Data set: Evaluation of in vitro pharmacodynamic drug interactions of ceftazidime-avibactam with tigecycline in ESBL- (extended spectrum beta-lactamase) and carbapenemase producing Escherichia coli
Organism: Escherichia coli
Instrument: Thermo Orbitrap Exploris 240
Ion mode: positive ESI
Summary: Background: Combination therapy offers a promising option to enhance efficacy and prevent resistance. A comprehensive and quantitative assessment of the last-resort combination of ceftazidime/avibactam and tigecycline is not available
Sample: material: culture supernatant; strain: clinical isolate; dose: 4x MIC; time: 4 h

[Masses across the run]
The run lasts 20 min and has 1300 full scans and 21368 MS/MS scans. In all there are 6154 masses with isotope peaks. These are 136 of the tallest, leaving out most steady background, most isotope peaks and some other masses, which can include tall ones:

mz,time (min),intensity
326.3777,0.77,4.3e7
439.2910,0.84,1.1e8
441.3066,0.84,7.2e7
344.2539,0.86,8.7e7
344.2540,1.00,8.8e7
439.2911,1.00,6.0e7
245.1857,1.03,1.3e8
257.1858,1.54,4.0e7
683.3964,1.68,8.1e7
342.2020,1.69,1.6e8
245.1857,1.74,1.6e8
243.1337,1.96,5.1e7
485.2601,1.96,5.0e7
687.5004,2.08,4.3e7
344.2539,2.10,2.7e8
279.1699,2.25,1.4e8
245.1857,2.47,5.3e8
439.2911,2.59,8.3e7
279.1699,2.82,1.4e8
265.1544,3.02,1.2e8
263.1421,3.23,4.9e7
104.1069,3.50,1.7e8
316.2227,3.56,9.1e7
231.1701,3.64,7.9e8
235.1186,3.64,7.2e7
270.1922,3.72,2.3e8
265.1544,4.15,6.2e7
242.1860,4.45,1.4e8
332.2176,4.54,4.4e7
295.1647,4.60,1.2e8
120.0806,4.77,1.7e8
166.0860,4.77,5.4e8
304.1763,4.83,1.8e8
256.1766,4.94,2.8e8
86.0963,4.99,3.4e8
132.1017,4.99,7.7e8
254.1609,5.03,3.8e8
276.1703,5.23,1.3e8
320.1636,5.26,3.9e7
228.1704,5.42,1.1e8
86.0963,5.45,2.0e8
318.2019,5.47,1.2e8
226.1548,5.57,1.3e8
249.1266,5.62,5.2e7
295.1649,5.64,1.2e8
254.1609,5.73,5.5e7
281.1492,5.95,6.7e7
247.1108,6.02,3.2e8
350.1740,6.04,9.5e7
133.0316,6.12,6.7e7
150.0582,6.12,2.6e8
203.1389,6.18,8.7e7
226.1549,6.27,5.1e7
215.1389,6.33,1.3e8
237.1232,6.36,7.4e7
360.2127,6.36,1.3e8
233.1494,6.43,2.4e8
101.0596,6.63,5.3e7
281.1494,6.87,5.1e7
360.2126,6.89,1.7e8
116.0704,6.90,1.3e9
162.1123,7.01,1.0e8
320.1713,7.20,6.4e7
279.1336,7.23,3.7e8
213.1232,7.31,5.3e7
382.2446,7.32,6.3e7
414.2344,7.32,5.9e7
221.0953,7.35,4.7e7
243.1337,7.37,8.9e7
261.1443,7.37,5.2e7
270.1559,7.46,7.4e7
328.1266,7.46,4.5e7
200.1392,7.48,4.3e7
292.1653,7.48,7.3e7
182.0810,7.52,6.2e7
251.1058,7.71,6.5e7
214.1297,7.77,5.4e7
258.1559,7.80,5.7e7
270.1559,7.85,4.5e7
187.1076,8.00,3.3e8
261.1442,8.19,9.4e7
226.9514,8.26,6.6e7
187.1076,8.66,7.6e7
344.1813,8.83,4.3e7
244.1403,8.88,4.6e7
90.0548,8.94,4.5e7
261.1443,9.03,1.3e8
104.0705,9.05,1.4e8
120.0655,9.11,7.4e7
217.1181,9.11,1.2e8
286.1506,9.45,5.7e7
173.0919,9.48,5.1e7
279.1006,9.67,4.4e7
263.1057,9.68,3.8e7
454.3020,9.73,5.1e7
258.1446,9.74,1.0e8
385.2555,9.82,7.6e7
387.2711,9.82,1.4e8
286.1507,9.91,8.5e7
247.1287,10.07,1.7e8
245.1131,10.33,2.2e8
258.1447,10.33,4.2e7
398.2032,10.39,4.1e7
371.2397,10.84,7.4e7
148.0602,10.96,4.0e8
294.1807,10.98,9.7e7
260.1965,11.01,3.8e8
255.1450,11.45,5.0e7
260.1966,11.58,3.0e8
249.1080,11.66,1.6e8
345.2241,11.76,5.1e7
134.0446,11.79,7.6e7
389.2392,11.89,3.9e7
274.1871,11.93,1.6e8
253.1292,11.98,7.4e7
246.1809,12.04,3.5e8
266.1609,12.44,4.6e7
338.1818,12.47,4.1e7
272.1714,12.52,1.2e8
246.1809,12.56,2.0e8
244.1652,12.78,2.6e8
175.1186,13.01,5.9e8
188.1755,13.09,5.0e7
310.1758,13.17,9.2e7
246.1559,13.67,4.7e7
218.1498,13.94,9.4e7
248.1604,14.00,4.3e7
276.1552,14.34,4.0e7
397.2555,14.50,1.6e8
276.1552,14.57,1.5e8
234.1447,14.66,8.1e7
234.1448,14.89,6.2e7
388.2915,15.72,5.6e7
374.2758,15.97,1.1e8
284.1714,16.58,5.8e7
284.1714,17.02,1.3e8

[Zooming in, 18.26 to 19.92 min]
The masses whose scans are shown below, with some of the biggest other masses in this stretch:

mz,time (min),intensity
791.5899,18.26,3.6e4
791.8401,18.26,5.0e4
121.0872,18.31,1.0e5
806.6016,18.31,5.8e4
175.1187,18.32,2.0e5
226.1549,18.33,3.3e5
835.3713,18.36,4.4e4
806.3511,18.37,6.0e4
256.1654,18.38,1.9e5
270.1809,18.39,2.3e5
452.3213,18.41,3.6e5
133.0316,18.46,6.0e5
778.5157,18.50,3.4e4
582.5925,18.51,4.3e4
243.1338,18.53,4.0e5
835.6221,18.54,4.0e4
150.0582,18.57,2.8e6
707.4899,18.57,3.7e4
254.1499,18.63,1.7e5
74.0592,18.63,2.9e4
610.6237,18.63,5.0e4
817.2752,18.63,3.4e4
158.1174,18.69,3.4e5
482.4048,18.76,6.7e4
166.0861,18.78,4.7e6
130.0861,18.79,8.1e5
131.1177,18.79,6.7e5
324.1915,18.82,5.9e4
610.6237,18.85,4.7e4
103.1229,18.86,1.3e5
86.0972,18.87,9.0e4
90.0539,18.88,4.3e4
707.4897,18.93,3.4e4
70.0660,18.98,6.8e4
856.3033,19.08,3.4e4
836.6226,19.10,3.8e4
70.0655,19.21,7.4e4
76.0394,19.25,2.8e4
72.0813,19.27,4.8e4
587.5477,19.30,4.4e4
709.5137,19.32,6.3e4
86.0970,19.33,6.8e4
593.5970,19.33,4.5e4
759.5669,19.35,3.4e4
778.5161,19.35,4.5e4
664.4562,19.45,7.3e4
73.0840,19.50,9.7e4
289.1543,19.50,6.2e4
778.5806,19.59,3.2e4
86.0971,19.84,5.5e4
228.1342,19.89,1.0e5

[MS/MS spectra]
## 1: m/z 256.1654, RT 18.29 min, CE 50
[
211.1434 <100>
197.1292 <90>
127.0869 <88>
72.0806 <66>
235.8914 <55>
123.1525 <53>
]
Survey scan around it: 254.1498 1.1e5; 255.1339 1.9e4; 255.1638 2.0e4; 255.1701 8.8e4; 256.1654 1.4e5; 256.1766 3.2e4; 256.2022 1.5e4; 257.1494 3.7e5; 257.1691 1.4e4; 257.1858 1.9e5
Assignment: Ion formula probably C12H22N3O3+. Confidence 0.71.
Fragment ions: 211.1434 C11H19N2O2+ (loss of CH3NO); 197.1292 C10H17N2O2+ (loss of C2H5NO); 127.0869 C6H11N2O+; 72.0806 C4H10N+

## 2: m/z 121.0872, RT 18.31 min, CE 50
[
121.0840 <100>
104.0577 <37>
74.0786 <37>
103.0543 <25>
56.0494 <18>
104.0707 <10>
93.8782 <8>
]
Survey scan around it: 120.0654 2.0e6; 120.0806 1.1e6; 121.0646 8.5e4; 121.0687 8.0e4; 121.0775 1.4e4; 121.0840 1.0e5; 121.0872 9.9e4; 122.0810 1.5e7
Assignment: By mass alone: 56.0494 C3H6N+. The spectrum may be mixed.

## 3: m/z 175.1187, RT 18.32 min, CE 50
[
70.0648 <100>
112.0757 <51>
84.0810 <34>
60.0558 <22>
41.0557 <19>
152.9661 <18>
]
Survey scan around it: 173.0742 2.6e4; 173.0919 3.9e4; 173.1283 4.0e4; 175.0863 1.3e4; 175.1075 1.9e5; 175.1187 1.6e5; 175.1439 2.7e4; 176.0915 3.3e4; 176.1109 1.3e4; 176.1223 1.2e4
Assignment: Likely Arginine, NC(N)=NCCCC(N)C(=O)O (C6H14N4O2, [M+H]+). Confidence 0.73. The spectrum may be mixed.
Fragment ions: 84.0810 C5H10N+ (loss of CH5N3O2); 70.0648 C4H8N+
Ranked candidates for C6H14N4O2 [M+H]+: 73% Arginine, NC(N)=NCCCC(N)C(=O)O; 27% something else

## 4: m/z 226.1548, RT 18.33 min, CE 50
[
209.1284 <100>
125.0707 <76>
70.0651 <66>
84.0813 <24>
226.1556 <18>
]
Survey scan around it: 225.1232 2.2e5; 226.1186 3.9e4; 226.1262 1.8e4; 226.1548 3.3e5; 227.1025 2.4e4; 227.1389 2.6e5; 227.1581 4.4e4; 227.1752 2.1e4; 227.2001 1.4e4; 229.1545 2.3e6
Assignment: Likely formula C11H19N3O2 ([M+H]+, ion C11H20N3O2+). Confidence 0.82.
Fragment ions: 226.1556 C11H20N3O2+ (precursor); 209.1284 C11H17N2O2+ (loss of NH3); 125.0707 C6H9N2O+; 84.0813 C5H10N+; 70.0651 C4H8N+

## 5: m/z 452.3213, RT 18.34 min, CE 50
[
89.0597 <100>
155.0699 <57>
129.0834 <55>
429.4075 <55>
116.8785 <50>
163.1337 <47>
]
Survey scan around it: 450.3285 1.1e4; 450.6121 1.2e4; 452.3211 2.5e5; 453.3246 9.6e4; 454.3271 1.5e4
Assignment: Tentatively Bis[2-(2-butoxyethoxy)ethyl] hexandioate, CCCCOCCOCCOC(=O)CCCCC(=O)OCCOCCOCCCC (C22H42O8, [M+NH4]+). This scan alone may not settle the call. Confidence 0.50.
Fragment ions: 163.1337 C8H19O3+; 155.0699 C8H11O3+; 89.0597 C4H9O2+
Ranked candidates for C22H42O8 [M+NH4]+: 50% Bis[2-(2-butoxyethoxy)ethyl] hexandioate, CCCCOCCOCCOC(=O)CCCCC(=O)OCCOCCOCCCC; 11% CCCCCCCCCCCC(=O)OCC(O)C1OCC(OCCO)C1OCCO; 3% bis[2-(2-butoxyethoxy)ethyl] 2,3-dimethylbutanedioate, CCCCOCCOCCOC(=O)C(C)C(C)C(=O)OCCOCCOCCCC; 36% something else

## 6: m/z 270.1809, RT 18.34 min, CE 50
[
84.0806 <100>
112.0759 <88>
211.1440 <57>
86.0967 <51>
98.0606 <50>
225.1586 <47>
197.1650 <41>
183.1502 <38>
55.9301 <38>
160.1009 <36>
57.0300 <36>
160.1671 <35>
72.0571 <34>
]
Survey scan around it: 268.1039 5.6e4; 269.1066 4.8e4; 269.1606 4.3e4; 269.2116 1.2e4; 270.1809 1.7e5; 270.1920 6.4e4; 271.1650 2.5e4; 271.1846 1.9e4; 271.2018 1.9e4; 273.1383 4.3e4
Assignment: The ion is C13H24N3O3+. Confidence 0.92. Likely class: Carboxylic acids and derivatives. This scan alone may not settle the call.
Fragment ions: 211.1440 C11H19N2O2+ (loss of C2H5NO); 197.1650 C11H21N2O+ (loss of C2H3NO2); 112.0759 C6H10NO+; 98.0606 C5H8NO+; 86.0967 C5H12N+; 84.0806 C5H10N+

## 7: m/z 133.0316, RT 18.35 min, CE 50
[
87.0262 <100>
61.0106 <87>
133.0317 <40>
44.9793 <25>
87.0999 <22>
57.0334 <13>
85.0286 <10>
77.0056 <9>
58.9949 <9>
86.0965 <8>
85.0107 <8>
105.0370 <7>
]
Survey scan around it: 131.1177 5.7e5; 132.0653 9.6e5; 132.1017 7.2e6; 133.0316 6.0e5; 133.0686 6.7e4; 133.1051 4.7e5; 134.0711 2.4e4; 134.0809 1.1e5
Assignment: Likely formula C5H8O2S ([M+H]+, ion C5H9O2S+). Confidence 0.73. The spectrum may be mixed.
Fragment ions: 133.0317 C5H9O2S+ (precursor); 105.0370 C4H9OS+ (loss of CO); 87.0262 C4H7S+ (loss of CH2O2); 85.0286 C4H5O2+ (loss of CH4S); 85.0107 C4H5S+ (loss of CH4O2); 77.0056 C2H5OS+ (loss of C3H4O); 61.0106 C2H5S+ (loss of C3H4O2); 58.9949 C2H3S+ (loss of C3H6O2); 57.0334 C3H5O+ (loss of C2H4OS); 44.9793 CHS+ (loss of C4H8O2)
Ranked candidates for C5H8O2S [M+H]+: 19% 3-methylsulfanyloxolan-2-one, CSC1CCOC1=O; 81% something else

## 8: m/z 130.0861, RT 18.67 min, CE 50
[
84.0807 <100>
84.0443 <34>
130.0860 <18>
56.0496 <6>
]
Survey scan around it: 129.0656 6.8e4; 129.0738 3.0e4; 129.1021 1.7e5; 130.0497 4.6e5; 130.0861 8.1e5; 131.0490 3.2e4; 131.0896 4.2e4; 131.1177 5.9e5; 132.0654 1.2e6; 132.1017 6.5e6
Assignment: The ion is C6H12NO2+. Confidence 1.00. Likely class: Carboxylic acids and derivatives.
Fragment ions: 130.0860 C6H12NO2+ (precursor); 84.0807 C5H10N+ (loss of CH2O2); 84.0443 C4H6NO+ (loss of C2H6O); 56.0496 C3H6N+ (loss of C3H6O2)

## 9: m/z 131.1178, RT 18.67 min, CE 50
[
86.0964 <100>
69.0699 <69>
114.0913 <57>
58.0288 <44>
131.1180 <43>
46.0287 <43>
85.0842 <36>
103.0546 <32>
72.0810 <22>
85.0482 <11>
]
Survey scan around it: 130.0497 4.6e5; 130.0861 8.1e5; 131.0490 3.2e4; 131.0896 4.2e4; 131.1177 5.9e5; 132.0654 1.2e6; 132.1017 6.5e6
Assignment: Likely formula C6H14N2O ([M+H]+, ion C6H15N2O+). Confidence 0.97.
Fragment ions: 131.1180 C6H15N2O+ (precursor); 114.0913 C6H12NO+ (loss of NH3); 86.0964 C5H12N+ (loss of CH3NO); 72.0810 C4H10N+ (loss of C2H5NO); 69.0699 C5H9+ (loss of CH6N2O); 58.0288 C2H4NO+ (loss of C4H11N); 46.0287 CH4NO+ (loss of C5H11N)
Ranked candidates for C6H14N2O [M+H]+: 45% N-(5-aminopentyl)formamide, NCCCCCNC=O; 55% something else

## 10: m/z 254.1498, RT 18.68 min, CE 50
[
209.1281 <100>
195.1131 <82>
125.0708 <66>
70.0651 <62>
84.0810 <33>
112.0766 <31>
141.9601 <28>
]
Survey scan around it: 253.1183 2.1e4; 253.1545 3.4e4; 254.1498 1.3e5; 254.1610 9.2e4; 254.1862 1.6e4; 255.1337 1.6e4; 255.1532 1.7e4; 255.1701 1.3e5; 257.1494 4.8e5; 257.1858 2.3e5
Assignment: The ion is C12H20N3O3+. Confidence 0.92.
Fragment ions: 209.1281 C11H17N2O2+ (loss of CH3NO); 195.1131 C10H15N2O2+ (loss of C2H5NO); 125.0708 C6H9N2O+; 112.0766 C6H10NO+; 84.0810 C5H10N+; 70.0651 C4H8N+

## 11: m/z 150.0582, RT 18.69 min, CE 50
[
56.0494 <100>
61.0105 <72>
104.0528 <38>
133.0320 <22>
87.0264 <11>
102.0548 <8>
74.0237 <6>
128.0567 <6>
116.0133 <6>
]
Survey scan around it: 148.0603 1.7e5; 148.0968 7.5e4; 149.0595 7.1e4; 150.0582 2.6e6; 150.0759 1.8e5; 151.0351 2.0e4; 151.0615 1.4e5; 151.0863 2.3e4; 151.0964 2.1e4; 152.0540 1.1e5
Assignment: [M+H]+, C5H11NO2S, CSCCC(N)C(=O)O, Methionine [level 2].
Fragment ions: 133.0320 C5H9O2S+ (loss of NH3); 104.0528 C4H10NS+ (loss of CH2O2); 102.0548 C4H8NO2+ (loss of CH4S); 87.0264 C4H7S+ (loss of CH5NO2); 74.0237 C2H4NO2+ (loss of C3H8S); 61.0105 C2H5S+ (loss of C3H7NO2); 56.0494 C3H6N+ (loss of C2H6O2S)

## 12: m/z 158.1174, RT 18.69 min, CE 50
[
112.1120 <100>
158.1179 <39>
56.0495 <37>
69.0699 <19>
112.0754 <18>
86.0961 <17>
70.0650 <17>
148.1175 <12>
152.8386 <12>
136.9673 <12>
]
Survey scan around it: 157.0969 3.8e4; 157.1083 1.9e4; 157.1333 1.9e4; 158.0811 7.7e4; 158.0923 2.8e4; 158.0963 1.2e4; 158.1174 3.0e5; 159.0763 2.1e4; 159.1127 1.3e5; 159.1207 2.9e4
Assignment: Likely formula C8H15NO2 ([M+H]+, ion C8H16NO2+). Confidence 0.83.
Fragment ions: 158.1179 C8H16NO2+ (precursor); 112.1120 C7H14N+ (loss of CH2O2); 112.0754 C6H10NO+ (loss of C2H6O); 86.0961 C5H12N+ (loss of C3H4O2); 70.0650 C4H8N+ (loss of C4H8O2); 69.0699 C5H9+ (loss of C3H7NO2); 56.0495 C3H6N+
Ranked candidates for C8H15NO2 [M+H]+: 18% 2-(ethenylamino)-4-methylpentanoic acid, C=CNC(CC(C)C)C(=O)O; 9% 2-methyl-4-(2-methylpropyl)-1,3-oxazolidin-5-one, CC(C)CC1NC(C)OC1=O; 6% 2-(pentylideneamino)propanoic acid, CCCCC=NC(C)C(=O)O; 5% C=CNC(C(=O)O)C(C)CC (in silico); 62% something else

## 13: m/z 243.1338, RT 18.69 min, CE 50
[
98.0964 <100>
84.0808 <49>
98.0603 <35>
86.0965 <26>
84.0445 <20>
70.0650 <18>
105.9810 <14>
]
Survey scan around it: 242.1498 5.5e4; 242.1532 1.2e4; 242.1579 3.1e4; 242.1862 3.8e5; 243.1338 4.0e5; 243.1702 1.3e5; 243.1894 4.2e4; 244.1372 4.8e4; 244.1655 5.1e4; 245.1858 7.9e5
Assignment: The ion is C11H19N2O4+. Confidence 0.99.
Fragment ions: 98.0964 C6H12N+; 98.0603 C5H8NO+; 86.0965 C5H12N+; 84.0808 C5H10N+; 84.0445 C4H6NO+; 70.0650 C4H8N+

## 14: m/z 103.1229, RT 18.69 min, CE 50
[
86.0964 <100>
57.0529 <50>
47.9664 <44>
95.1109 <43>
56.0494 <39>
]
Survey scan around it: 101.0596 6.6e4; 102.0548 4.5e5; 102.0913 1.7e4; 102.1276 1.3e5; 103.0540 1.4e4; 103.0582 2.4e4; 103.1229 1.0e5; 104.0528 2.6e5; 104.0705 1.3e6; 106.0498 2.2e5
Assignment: Likely formula C5H14N2 ([M+H]+, ion C5H15N2+). Confidence 0.96.
Fragment ions: 86.0964 C5H12N+ (loss of NH3); 56.0494 C3H6N+
Ranked candidates for C5H14N2 [M+H]+: 34% Cadaverine, NCCCCCN; 5% Dimethylaminopropylamine, CN(C)CCCN; 3% 2-methylbutane-1,2-diamine, CCC(C)(N)CN; 58% something else

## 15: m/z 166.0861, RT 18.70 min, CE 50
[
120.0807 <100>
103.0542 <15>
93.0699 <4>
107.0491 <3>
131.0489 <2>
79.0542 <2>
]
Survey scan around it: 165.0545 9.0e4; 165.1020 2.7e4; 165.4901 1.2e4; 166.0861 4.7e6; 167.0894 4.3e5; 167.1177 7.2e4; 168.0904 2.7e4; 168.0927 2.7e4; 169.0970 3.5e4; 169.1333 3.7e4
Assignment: C9H11NO2, seen as [M+H]+. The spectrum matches Phenylalanine, NC(Cc1ccccc1)C(=O)O (MSI level 2). No standard was run, so an isomer is possible.
Fragment ions: 131.0489 C9H7O+ (loss of H2O + NH3); 120.0807 C8H10N+ (loss of CH2O2); 107.0491 C7H7O+ (loss of C2H5NO); 103.0542 C8H7+ (loss of CH5NO2); 93.0699 C7H9+ (loss of C2H3NO2); 79.0542 C6H7+ (loss of C3H5NO2)

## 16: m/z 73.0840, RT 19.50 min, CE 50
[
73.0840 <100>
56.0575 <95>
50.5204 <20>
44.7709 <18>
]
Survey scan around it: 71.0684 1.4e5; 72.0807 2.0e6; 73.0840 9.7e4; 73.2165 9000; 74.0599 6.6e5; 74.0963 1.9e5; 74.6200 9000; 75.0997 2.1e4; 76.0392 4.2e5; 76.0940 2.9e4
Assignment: The ion is C4H10N+. The selected precursor is its M+1 isotope peak.

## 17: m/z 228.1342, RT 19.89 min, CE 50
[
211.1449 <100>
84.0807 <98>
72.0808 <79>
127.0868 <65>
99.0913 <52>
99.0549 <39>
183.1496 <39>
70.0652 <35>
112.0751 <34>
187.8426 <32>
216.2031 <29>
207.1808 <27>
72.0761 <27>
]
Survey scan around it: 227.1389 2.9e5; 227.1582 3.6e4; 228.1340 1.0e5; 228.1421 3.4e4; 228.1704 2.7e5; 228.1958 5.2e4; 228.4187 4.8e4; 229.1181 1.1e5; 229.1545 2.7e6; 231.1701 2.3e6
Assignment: The ion is C10H18N3O3+. Another ion of the same compound would help confirm this. Confidence 0.97. The spectrum may be mixed.
Fragment ions: 127.0868 C6H11N2O+; 112.0751 C6H10NO+; 99.0913 C5H11N2+; 99.0549 C4H7N2O+; 84.0807 C5H10N+; 72.0808 C4H10N+; 70.0652 C4H8N+

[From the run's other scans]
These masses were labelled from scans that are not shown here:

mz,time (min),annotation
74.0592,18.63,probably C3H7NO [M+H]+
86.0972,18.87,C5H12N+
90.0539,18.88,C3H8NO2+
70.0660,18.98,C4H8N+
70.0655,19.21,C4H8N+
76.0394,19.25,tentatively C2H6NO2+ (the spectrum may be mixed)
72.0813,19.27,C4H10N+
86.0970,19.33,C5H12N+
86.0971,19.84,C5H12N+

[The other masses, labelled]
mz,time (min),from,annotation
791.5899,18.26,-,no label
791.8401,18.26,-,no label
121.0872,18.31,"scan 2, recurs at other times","no label (perhaps background, or a peak's tail)"
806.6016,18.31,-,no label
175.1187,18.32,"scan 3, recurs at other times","likely Arginine, C6H14N4O2 [M+H]+ (the spectrum may be mixed) (perhaps background, or a peak's tail)"
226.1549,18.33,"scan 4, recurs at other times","probably C11H19N3O2 [M+H]+ (perhaps background, or a peak's tail)"
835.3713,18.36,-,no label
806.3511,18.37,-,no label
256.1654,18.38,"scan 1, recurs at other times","tentatively C12H22N3O3+ (perhaps background, or a peak's tail)"
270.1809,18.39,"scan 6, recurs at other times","probably C13H24N3O3+ (perhaps background, or a peak's tail)"
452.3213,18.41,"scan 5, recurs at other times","tentatively Bis[2-(2-butoxyethoxy)ethyl] hexandioate, C22H42O8 [M+NH4]+, usually a lab contaminant (perhaps background, or a peak's tail)"
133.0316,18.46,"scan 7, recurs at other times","probably C5H8O2S [M+H]+ (the spectrum may be mixed) (perhaps background, or a peak's tail)"
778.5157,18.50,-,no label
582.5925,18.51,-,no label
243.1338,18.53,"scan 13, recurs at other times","C11H19N2O4+ (perhaps background, or a peak's tail)"
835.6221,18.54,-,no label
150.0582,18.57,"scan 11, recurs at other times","putatively Methionine, C5H11NO2S [M+H]+ (perhaps background, or a peak's tail)"
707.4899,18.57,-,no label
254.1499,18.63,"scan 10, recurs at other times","C12H20N3O3+ (perhaps background, or a peak's tail)"
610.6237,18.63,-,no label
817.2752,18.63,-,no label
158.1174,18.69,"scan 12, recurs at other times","probably C8H15NO2 [M+H]+ (perhaps background, or a peak's tail)"
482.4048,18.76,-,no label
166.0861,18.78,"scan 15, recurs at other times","putatively Phenylalanine, C9H11NO2 [M+H]+ (perhaps background, or a peak's tail)"
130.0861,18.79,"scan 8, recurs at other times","C6H12NO2+ (perhaps background, or a peak's tail)"
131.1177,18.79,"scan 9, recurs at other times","probably C6H14N2O [M+H]+ (perhaps background, or a peak's tail)"
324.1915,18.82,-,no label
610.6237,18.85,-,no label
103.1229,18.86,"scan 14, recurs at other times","probably C5H14N2 [M+H]+ (perhaps background, or a peak's tail)"
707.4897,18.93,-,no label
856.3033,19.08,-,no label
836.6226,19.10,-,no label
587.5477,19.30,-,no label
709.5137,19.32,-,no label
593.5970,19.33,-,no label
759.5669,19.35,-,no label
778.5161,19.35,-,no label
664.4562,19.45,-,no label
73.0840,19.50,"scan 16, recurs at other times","perhaps an isotope peak of C4H10N+ (perhaps background, or a peak's tail)"
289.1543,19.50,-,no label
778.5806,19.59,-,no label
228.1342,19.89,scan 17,probably C10H18N3O3+ (the spectrum may be mixed)